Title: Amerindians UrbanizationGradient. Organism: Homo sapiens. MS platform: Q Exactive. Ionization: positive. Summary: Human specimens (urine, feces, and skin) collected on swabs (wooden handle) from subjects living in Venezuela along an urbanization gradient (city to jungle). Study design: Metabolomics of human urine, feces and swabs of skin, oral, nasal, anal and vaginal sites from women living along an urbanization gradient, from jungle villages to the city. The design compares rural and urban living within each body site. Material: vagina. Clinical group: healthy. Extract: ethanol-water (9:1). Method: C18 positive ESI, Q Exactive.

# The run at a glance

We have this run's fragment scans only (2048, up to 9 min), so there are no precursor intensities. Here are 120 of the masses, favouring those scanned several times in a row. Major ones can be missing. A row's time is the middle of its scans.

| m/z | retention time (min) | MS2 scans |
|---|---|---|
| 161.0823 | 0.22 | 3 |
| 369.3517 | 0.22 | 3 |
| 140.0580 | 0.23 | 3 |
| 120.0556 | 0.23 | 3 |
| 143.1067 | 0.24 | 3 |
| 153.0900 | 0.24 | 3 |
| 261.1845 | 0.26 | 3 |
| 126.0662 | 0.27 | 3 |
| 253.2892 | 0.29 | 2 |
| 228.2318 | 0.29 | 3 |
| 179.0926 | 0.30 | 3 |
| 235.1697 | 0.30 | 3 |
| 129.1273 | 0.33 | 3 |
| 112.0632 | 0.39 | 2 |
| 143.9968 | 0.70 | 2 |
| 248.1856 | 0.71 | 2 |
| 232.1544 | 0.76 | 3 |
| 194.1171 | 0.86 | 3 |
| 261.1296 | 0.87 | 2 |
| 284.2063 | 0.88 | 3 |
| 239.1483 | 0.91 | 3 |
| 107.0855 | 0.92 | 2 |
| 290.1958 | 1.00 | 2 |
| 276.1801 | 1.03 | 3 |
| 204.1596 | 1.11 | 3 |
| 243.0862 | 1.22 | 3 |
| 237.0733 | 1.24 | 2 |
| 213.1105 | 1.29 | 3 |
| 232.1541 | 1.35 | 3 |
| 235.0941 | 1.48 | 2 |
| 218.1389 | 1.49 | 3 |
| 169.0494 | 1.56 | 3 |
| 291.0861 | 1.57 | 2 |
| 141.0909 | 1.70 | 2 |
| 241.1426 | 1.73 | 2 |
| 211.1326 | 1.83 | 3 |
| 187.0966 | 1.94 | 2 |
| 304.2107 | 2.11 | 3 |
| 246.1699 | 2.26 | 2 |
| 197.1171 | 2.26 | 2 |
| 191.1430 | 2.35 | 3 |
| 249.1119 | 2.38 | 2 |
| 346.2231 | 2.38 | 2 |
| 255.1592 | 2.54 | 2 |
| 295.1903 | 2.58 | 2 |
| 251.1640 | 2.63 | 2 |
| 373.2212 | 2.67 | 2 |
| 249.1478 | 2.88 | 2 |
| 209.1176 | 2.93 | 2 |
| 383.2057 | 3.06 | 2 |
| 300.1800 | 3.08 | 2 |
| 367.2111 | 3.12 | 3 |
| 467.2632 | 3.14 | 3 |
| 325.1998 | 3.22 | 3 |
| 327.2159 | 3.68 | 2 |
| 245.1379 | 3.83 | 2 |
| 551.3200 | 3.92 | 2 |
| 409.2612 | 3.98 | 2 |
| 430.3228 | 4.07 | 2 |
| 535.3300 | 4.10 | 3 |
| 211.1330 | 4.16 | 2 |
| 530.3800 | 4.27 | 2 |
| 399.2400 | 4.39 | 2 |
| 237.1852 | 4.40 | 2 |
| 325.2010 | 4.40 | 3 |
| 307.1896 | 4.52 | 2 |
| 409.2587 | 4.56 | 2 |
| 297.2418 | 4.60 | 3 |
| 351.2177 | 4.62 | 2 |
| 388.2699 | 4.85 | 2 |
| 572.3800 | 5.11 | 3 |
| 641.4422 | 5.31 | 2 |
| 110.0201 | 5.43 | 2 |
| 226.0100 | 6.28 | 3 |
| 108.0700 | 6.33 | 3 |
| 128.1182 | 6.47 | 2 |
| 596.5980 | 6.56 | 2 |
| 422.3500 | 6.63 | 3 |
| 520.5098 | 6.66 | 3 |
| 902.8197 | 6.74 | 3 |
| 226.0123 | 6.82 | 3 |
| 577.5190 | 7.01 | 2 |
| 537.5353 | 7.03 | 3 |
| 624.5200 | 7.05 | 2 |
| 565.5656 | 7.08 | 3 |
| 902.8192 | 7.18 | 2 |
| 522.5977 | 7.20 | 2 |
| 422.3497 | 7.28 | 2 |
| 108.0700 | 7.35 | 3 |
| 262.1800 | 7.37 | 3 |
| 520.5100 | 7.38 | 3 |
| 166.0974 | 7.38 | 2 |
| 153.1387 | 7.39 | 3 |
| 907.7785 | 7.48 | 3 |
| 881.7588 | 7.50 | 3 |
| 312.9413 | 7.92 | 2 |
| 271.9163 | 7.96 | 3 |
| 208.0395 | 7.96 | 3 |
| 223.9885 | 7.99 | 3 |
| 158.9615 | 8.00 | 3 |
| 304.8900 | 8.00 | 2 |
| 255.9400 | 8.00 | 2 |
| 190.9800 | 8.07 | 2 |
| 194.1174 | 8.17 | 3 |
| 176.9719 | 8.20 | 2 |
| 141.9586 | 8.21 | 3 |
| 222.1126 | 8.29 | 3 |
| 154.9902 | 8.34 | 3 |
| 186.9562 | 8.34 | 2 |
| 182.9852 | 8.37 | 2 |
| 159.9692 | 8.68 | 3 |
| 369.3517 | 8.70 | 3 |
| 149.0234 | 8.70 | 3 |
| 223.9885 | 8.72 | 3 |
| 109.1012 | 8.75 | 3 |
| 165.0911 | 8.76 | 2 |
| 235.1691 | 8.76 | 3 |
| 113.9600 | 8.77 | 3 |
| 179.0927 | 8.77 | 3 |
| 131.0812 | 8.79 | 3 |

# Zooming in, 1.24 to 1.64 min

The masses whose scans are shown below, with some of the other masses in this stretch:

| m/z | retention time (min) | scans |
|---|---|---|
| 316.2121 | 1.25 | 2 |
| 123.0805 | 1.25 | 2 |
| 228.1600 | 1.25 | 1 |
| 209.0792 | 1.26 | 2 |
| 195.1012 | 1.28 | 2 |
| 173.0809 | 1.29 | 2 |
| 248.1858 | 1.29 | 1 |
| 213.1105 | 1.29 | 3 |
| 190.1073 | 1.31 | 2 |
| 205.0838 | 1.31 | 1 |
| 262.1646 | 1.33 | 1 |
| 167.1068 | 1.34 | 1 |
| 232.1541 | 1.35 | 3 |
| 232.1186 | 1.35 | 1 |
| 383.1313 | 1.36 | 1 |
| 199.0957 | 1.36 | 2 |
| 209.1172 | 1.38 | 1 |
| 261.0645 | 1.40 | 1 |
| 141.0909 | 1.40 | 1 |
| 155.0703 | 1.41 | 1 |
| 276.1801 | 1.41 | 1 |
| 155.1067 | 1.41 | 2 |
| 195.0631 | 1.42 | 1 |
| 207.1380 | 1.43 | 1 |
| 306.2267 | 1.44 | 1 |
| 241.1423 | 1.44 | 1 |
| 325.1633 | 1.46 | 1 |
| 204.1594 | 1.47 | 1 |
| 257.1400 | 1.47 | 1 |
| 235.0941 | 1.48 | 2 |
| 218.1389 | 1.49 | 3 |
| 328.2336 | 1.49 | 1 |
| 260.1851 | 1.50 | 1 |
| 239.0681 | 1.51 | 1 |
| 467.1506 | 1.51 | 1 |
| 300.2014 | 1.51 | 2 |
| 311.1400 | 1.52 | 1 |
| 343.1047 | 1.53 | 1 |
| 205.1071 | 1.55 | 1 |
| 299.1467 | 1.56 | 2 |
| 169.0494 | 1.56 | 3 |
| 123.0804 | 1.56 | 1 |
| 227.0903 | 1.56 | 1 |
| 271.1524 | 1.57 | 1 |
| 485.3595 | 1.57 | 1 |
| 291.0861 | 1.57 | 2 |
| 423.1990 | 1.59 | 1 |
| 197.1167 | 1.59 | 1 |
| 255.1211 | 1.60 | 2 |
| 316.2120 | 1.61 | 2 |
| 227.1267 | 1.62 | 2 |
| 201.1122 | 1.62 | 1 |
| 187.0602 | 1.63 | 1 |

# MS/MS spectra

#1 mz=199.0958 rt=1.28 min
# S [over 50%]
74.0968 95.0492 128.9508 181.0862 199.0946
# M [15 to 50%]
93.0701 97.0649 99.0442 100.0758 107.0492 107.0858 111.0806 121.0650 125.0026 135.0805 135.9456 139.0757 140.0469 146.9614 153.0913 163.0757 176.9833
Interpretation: Neutral losses: H2O to 181.0862, 2 H2O to 163.0757, CH2O2 to 153.0913, C2H4O2 to 139.0757. Fragments with one fitting formula: 107.0858 C8H11+, 93.0701 C7H9+.

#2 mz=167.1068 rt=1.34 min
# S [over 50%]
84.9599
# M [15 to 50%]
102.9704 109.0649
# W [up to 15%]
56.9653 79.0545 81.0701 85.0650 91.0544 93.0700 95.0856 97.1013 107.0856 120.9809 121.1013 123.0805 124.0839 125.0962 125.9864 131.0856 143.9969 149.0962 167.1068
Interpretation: Ion C10H15O2+, likely [M+H]+ of C10H14O2; structure open. Some main peaks are unassigned, so the spectrum may be mixed.

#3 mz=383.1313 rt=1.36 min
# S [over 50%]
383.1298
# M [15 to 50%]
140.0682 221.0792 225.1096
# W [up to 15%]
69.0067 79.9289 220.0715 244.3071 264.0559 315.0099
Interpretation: Ion formula probably C16H24NaO9+. (p = 0.53).
Peak assignments:
383.1298 = C16H24NaO9+ (precursor)
225.1096 = C10H18NaO4+ loss of C6H6O5
221.0792 = C10H14NaO4+ loss of C6H10O5
220.0715 = C10H13NaO4+•

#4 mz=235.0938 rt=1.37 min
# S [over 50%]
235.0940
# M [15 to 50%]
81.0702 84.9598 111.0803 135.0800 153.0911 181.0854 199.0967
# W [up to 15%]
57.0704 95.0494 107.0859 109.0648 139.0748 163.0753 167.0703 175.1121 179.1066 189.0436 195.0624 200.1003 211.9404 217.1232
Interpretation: Ion formula probably C11H16NaO4+. (p = 0.56).
Peak assignments:
235.0940 = C11H16NaO4+ (precursor)
199.0967 = C10H15O4+ loss of CHNa
195.0624 = C8H12NaO4+ loss of C3H4
181.0854 = C10H13O3+ loss of CH3NaO
167.0703 = C9H11O3+ loss of C2H5NaO
163.0753 = C10H11O2+
153.0911 = C9H13O2+ loss of C2H3NaO2
139.0748 = C8H11O2+ loss of C3H5NaO2
111.0803 = C7H11O+ loss of C4H5NaO3
109.0648 = C7H9O+ loss of C4H7NaO3
107.0859 = C8H11+ loss of C3H5NaO4
95.0494 = C6H7O+ loss of C5H9NaO3
81.0702 = C6H9+ loss of C5H7NaO4
57.0704 = C4H9+ loss of C7H7NaO4

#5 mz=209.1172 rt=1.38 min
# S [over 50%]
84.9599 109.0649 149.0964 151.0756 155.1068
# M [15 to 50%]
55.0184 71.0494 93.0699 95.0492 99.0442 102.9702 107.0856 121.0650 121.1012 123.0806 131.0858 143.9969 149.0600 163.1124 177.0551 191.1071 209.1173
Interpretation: Ion formula C12H17O3+; adduct and structure open. (p = 1.00).
Peak assignments:
209.1173 = C12H17O3+ (precursor)
191.1071 = C12H15O2+ loss of H2O
163.1124 = C11H15O+ loss of CH2O2
155.1068 = C9H15O2+ loss of C3H2O
151.0756 = C9H11O2+ loss of C3H6O
149.0964 = C10H13O+ loss of C2H4O2
149.0600 = C9H9O2+ loss of C3H8O
131.0858 = C10H11+ loss of C2H6O3
121.0650 = C8H9O+ loss of C4H8O2
109.0649 = C7H9O+ loss of C5H8O2
107.0856 = C8H11+ loss of C4H6O3
99.0442 = C5H7O2+ loss of C7H10O
95.0492 = C6H7O+ loss of C6H10O2
93.0699 = C7H9+ loss of C5H8O3
71.0494 = C4H7O+ loss of C8H10O2
55.0184 = C3H3O+ loss of C9H14O2

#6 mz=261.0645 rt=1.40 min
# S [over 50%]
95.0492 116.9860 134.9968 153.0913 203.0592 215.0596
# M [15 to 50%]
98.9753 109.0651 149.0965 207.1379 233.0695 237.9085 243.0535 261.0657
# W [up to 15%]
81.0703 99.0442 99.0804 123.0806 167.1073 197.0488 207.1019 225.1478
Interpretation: Likely calcium adduct ion: CaC9H17O6+. (p = 0.55)

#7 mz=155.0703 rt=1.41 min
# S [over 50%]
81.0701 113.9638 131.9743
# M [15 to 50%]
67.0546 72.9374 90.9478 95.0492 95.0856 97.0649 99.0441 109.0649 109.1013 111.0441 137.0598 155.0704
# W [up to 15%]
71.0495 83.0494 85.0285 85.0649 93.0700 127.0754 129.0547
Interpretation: Ion C8H11O3+, likely [M+H]+ of C8H10O3; structure open. (p = 0.72).
Peak assignments:
155.0704 = C8H11O3+ (precursor)
137.0598 = C8H9O2+ loss of H2O
129.0547 = C6H9O3+ loss of C2H2
127.0754 = C7H11O2+ loss of CO
111.0441 = C6H7O2+ loss of C2H4O
109.0649 = C7H9O+ loss of CH2O2
99.0441 = C5H7O2+ loss of C3H4O
97.0649 = C6H9O+ loss of C2H2O2
95.0492 = C6H7O+ loss of C2H4O2
93.0700 = C7H9+ loss of CH2O3
85.0649 = C5H9O+ loss of C3H2O2
85.0285 = C4H5O2+ loss of C4H6O
83.0494 = C5H7O+ loss of C3H4O2
81.0701 = C6H9+ loss of C2H2O3
71.0495 = C4H7O+ loss of C4H4O2
67.0546 = C5H7+ loss of C3H4O3

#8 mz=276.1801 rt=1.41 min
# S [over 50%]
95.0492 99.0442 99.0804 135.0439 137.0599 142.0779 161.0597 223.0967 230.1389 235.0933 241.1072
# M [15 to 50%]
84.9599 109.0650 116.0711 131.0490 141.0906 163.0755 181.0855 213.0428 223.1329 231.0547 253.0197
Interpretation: Ion C13H26NO5+, likely [M+H]+ of C13H25NO5; structure open. A better scan would help confirm this. (p = 0.74).
Peak assignments:
230.1389 = C11H20NO4+ loss of C2H6O
223.1329 = C13H19O3+ loss of 2 H2O + NH3
181.0855 = C10H13O3+
163.0755 = C10H11O2+
142.0779 = C11H10+•
141.0906 = C8H13O2+ loss of C5H13NO3
137.0599 = C8H9O2+
135.0439 = C8H7O2+
131.0490 = C9H7O+
116.0711 = C5H10NO2+ loss of C8H16O3
109.0650 = C7H9O+
99.0804 = C6H11O+ loss of C7H15NO4
99.0442 = C5H7O2+ loss of C8H19NO3
95.0492 = C6H7O+

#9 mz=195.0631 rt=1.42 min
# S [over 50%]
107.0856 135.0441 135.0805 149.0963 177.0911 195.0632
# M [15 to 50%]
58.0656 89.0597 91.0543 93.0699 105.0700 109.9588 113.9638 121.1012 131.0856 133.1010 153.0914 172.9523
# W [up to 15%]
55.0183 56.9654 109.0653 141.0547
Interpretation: Ion formula probably C8H12NaO4+. A better scan would help confirm this.

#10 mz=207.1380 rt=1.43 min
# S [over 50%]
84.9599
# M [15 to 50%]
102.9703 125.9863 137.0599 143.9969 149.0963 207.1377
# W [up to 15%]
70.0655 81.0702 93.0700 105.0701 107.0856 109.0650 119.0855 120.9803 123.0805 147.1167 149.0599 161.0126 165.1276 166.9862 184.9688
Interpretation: Ion formula C13H19O2+; adduct and structure open. A better scan would help confirm this. Some main peaks are unassigned, so the spectrum may be mixed.

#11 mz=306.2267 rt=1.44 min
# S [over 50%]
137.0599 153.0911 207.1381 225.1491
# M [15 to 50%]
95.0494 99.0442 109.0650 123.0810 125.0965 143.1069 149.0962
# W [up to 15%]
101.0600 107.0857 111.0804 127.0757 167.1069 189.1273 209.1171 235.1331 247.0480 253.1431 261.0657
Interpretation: Ion C15H32NO5+, likely [M+NH4]+ of C15H28O5; structure open. A better scan would help confirm this. (p = 0.78).
Peak assignments:
225.1491 = C13H21O3+
207.1381 = C13H19O2+
189.1273 = C13H17O+
167.1069 = C10H15O2+
153.0911 = C9H13O2+
149.0962 = C10H13O+
143.1069 = C8H15O2+ loss of C7H17NO3
137.0599 = C8H9O2+
127.0757 = C7H11O2+
111.0804 = C7H11O+
109.0650 = C7H9O+
107.0857 = C8H11+
101.0600 = C5H9O2+
99.0442 = C5H7O2+
95.0494 = C6H7O+

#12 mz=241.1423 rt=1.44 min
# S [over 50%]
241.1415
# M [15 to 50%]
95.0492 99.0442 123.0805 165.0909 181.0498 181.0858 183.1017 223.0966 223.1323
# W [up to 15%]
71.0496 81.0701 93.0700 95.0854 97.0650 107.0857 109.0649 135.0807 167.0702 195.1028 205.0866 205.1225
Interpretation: Neutral losses: H2O to 223.1323, 2 H2O to 205.1225, C6H10O4 to 95.0854. Fragments with one fitting formula: 107.0857 C8H11+, 97.0650 C6H9O+, 95.0854 C7H11+, 93.0700 C7H9+, 81.0701 C6H9+, 71.0496 C4H7O+.

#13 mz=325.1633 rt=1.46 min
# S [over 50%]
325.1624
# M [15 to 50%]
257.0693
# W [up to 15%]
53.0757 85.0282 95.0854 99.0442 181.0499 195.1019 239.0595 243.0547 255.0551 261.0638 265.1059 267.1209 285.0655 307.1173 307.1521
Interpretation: Ion C15H26NaO6+, likely [M+Na]+ of C15H26O6; structure open.

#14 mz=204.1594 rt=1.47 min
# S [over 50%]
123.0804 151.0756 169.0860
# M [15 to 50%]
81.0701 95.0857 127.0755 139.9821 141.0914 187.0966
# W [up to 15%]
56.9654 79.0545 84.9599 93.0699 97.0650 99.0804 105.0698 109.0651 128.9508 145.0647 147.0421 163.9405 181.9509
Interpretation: Ion C10H22NO3+, likely [M+NH4]+ of C10H18O3; structure open. (p = 0.77).
Peak assignments:
141.0914 = C8H13O2+
127.0755 = C7H11O2+
109.0651 = C7H9O+
105.0698 = C8H9+
99.0804 = C6H11O+ loss of C4H11NO2
97.0650 = C6H9O+
95.0857 = C7H11+
93.0699 = C7H9+
81.0701 = C6H9+
79.0545 = C6H7+

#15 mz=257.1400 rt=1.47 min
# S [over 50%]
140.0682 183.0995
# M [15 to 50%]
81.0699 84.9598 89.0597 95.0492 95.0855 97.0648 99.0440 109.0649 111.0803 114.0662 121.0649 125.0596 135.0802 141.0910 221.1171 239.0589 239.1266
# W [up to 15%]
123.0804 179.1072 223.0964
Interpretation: Fragments with one fitting formula: 95.0855 C7H11+, 89.0597 C4H9O2+, 81.0699 C6H9+.

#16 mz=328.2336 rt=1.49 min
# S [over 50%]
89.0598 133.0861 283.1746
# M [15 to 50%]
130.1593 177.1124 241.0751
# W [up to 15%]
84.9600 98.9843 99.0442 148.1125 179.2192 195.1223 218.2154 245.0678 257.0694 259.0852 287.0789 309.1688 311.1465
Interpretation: Ion formula probably C14H34NO7+. (p = 0.90).
Peak assignments:
283.1746 = C12H27O7+ loss of C2H7N
195.1223 = C8H19O5+ loss of C6H15NO2
177.1124 = C8H17O4+
99.0442 = C5H7O2+
89.0598 = C4H9O2+

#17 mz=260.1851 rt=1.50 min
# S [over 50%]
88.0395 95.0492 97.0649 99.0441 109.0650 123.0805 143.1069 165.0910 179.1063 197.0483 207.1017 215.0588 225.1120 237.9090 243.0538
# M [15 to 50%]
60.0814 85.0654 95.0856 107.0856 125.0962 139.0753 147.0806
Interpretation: Ion formula C13H26NO4+; adduct and structure open. A better scan would help confirm this. (p = 0.97).
Peak assignments:
179.1063 = C11H15O2+
165.0910 = C10H13O2+
147.0806 = C10H11O+
143.1069 = C8H15O2+ loss of C5H11NO2
139.0753 = C8H11O2+
109.0650 = C7H9O+
107.0856 = C8H11+
99.0441 = C5H7O2+ loss of C8H19NO2
97.0649 = C6H9O+ loss of C7H17NO3
95.0856 = C7H11+ loss of C6H15NO4
95.0492 = C6H7O+
85.0654 = C5H9O+ loss of C8H17NO3

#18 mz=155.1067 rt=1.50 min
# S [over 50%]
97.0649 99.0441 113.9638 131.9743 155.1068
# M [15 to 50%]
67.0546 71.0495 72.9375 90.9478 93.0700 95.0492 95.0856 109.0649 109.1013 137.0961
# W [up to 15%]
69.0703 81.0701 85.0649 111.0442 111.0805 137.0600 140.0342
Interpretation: Ion C9H15O2+, likely [M+H]+ of C9H14O2; structure open. (p = 0.85).
Peak assignments:
155.1068 = C9H15O2+ (precursor)
137.0961 = C9H13O+ loss of H2O
111.0805 = C7H11O+ loss of C2H4O
111.0442 = C6H7O2+ loss of C3H8
109.1013 = C8H13+ loss of CH2O2
109.0649 = C7H9O+ loss of C2H6O
99.0441 = C5H7O2+ loss of C4H8
97.0649 = C6H9O+ loss of C3H6O
95.0856 = C7H11+ loss of C2H4O2
95.0492 = C6H7O+ loss of C3H8O
93.0700 = C7H9+ loss of C2H6O2
85.0649 = C5H9O+ loss of C4H6O
81.0701 = C6H9+ loss of C3H6O2
71.0495 = C4H7O+ loss of C5H8O
69.0703 = C5H9+ loss of C4H6O2
67.0546 = C5H7+ loss of C4H8O2

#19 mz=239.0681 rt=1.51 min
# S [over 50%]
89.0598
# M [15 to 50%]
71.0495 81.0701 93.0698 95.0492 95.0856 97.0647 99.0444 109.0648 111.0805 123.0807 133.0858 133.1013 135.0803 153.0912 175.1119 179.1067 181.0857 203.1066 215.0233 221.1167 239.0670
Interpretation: Ion C10H16KO4+, likely [M+K]+ of C10H16O4; structure open. (p = 0.76).
Peak assignments:
239.0670 = C10H16KO4+ (precursor)
181.0857 = C10H13O3+
153.0912 = C9H13O2+ loss of CH3KO2
111.0805 = C7H11O+ loss of C3H5KO3
109.0648 = C7H9O+ loss of C3H7KO3
99.0444 = C5H7O2+ loss of C5H9KO2
97.0647 = C6H9O+ loss of C4H7KO3
95.0856 = C7H11+ loss of C3H5KO4
95.0492 = C6H7O+ loss of C4H9KO3
93.0698 = C7H9+ loss of C3H7KO4
89.0598 = C4H9O2+ loss of C6H7KO2
81.0701 = C6H9+ loss of C4H7KO4
71.0495 = C4H7O+ loss of C6H9KO3

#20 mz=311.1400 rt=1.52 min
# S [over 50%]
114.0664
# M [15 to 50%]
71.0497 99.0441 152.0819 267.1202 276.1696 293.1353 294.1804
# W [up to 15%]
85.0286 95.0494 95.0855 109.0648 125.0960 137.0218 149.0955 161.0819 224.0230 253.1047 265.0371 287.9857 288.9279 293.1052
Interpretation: Fragments with one fitting formula: 152.0819 C7H10N3O+, 95.0855 C7H11+, 95.0494 C6H7O+, 85.0286 C4H5O2+, 71.0497 C4H7O+.

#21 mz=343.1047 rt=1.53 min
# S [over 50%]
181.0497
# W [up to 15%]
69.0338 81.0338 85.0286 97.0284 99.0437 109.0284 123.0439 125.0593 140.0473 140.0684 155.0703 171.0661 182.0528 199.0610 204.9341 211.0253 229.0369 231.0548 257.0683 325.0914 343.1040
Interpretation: [M+H-H2O]+ of C15H20O10; a weak lead is COc1cc(C(=O)OCC2OC(O)C(O)C(O)C2O)cc(OC)c1O or something close to it. (p = 0.59). Class: Tannins.
Peak assignments:
343.1040 = C15H19O9+ (precursor)
325.0914 = C15H17O8+ loss of H2O
199.0610 = C9H11O5+ loss of C6H8O4
181.0497 = C9H9O4+ loss of C6H10O5
155.0703 = C8H11O3+ loss of C7H8O6
85.0286 = C4H5O2+
81.0338 = C5H5O+

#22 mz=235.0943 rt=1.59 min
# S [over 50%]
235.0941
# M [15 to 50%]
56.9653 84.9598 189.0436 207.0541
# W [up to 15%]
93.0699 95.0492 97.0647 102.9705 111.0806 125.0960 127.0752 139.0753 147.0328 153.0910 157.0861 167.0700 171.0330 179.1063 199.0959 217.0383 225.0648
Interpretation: Ion formula probably C11H16NaO4+. A better scan would help confirm this.

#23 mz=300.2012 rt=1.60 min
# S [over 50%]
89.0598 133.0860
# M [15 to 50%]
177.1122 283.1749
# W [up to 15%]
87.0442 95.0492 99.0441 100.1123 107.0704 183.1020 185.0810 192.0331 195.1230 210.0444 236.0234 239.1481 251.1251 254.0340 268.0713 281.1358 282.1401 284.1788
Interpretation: [M+NH4]+ of C12H26O7: Hexaethylene glycol, OCCOCCOCCOCCOCCOCCO. (p = 0.93).
Possible structures for C12H26O7 [M+NH4]+ (probability):
Hexaethylene glycol, OCCOCCOCCOCCOCCOCCO 0.93
none of these 0.07
Peak assignments:
283.1749 = C12H27O7+ loss of NH3
195.1230 = C8H19O5+ (*OCCOCCOCCOCCO)
89.0598 = C4H9O2+ (*CCOCCO)

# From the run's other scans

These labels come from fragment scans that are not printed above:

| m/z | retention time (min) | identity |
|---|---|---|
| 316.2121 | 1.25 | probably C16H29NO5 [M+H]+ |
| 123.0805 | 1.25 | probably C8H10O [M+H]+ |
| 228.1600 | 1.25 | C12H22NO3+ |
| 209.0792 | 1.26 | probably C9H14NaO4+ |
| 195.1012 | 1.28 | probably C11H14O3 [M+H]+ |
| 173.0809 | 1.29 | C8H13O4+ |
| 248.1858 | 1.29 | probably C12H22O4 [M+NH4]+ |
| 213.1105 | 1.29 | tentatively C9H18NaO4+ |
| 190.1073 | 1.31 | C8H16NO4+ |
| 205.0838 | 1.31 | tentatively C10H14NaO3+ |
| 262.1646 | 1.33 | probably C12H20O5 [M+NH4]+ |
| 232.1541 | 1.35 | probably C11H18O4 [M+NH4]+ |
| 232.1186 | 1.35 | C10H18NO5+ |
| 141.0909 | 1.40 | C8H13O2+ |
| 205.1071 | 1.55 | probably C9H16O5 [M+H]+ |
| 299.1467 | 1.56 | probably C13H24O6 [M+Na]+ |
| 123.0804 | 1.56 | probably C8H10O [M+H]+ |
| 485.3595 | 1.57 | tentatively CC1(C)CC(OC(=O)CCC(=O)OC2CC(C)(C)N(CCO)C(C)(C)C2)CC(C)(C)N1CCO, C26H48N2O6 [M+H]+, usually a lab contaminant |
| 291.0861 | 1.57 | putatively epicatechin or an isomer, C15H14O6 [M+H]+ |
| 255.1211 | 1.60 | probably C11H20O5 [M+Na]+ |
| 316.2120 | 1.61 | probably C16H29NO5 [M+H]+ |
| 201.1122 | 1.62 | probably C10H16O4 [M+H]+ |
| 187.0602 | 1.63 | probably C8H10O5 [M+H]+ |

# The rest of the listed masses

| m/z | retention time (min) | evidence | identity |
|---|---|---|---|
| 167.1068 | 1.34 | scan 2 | probably C10H14O2 [M+H]+ (the spectrum may be mixed) |
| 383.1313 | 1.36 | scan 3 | tentatively C16H24NaO9+ |
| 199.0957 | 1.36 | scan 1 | no label |
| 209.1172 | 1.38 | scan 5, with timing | probably [M+H-2H2O]+ of the molecule that gives 262.1646 (C12H20O5) |
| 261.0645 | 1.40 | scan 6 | probably a calcium adduct ion |
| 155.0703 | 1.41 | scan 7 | probably C8H10O3 [M+H]+ |
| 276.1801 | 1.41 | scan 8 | probably C13H25NO5 [M+H]+ |
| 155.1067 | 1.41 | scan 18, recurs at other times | probably C9H14O2 [M+H]+ (perhaps background, or a peak's tail) |
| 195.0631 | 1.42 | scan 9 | tentatively C8H12NaO4+ |
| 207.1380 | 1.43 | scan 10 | probably C13H19O2+ (the spectrum may be mixed) |
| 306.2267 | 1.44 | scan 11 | probably C15H28O5 [M+NH4]+ |
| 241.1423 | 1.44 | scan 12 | no label |
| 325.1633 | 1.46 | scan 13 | probably C15H26O6 [M+Na]+ |
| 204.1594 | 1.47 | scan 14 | probably C10H18O3 [M+NH4]+ |
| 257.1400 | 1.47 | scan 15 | no label |
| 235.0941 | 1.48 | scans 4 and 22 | tentatively C11H16NaO4+ |
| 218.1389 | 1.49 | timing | probably [M+NH4]+ of the molecule that gives 239.0681 (C10H16O4) |
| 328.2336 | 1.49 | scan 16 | tentatively C14H34NO7+ |
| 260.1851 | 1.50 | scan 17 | probably C13H26NO4+ |
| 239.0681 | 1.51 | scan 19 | probably C10H16O4 [M+K]+ |
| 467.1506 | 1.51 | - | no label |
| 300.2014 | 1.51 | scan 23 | Hexaethylene glycol, C12H26O7 [M+NH4]+, usually a lab contaminant |
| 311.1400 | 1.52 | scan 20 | no label |
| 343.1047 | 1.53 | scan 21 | tentatively COc1cc(C(=O)OCC2OC(O)C(O)C(O)C2O)cc(OC)c1O or an isomer, C15H20O10 [M+H-H2O]+ |
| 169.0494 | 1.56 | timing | probably [M+H-H2O]+ of the molecule that gives 187.0602 (C8H10O5) |
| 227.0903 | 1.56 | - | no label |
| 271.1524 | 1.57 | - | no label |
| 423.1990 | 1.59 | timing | probably [2M+Na]+ of the molecule that gives 239.0681 (C10H16O4) |
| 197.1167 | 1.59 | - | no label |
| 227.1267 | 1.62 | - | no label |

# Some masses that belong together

- At 1.33 min, 2 masses probably come from one molecule, C12H20O5: 262.1646 [M+NH4]+ and 209.1172 [M+H-2H2O]+.
- At 1.51 min, 3 masses probably come from one molecule, C10H16O4: 239.0681 [M+K]+, 218.1389 [M+NH4]+ and 423.1990 [2M+Na]+.
- At 1.63 min, 2 masses probably come from one molecule, C8H10O5: 187.0602 [M+H]+ and 169.0494 [M+H-H2O]+.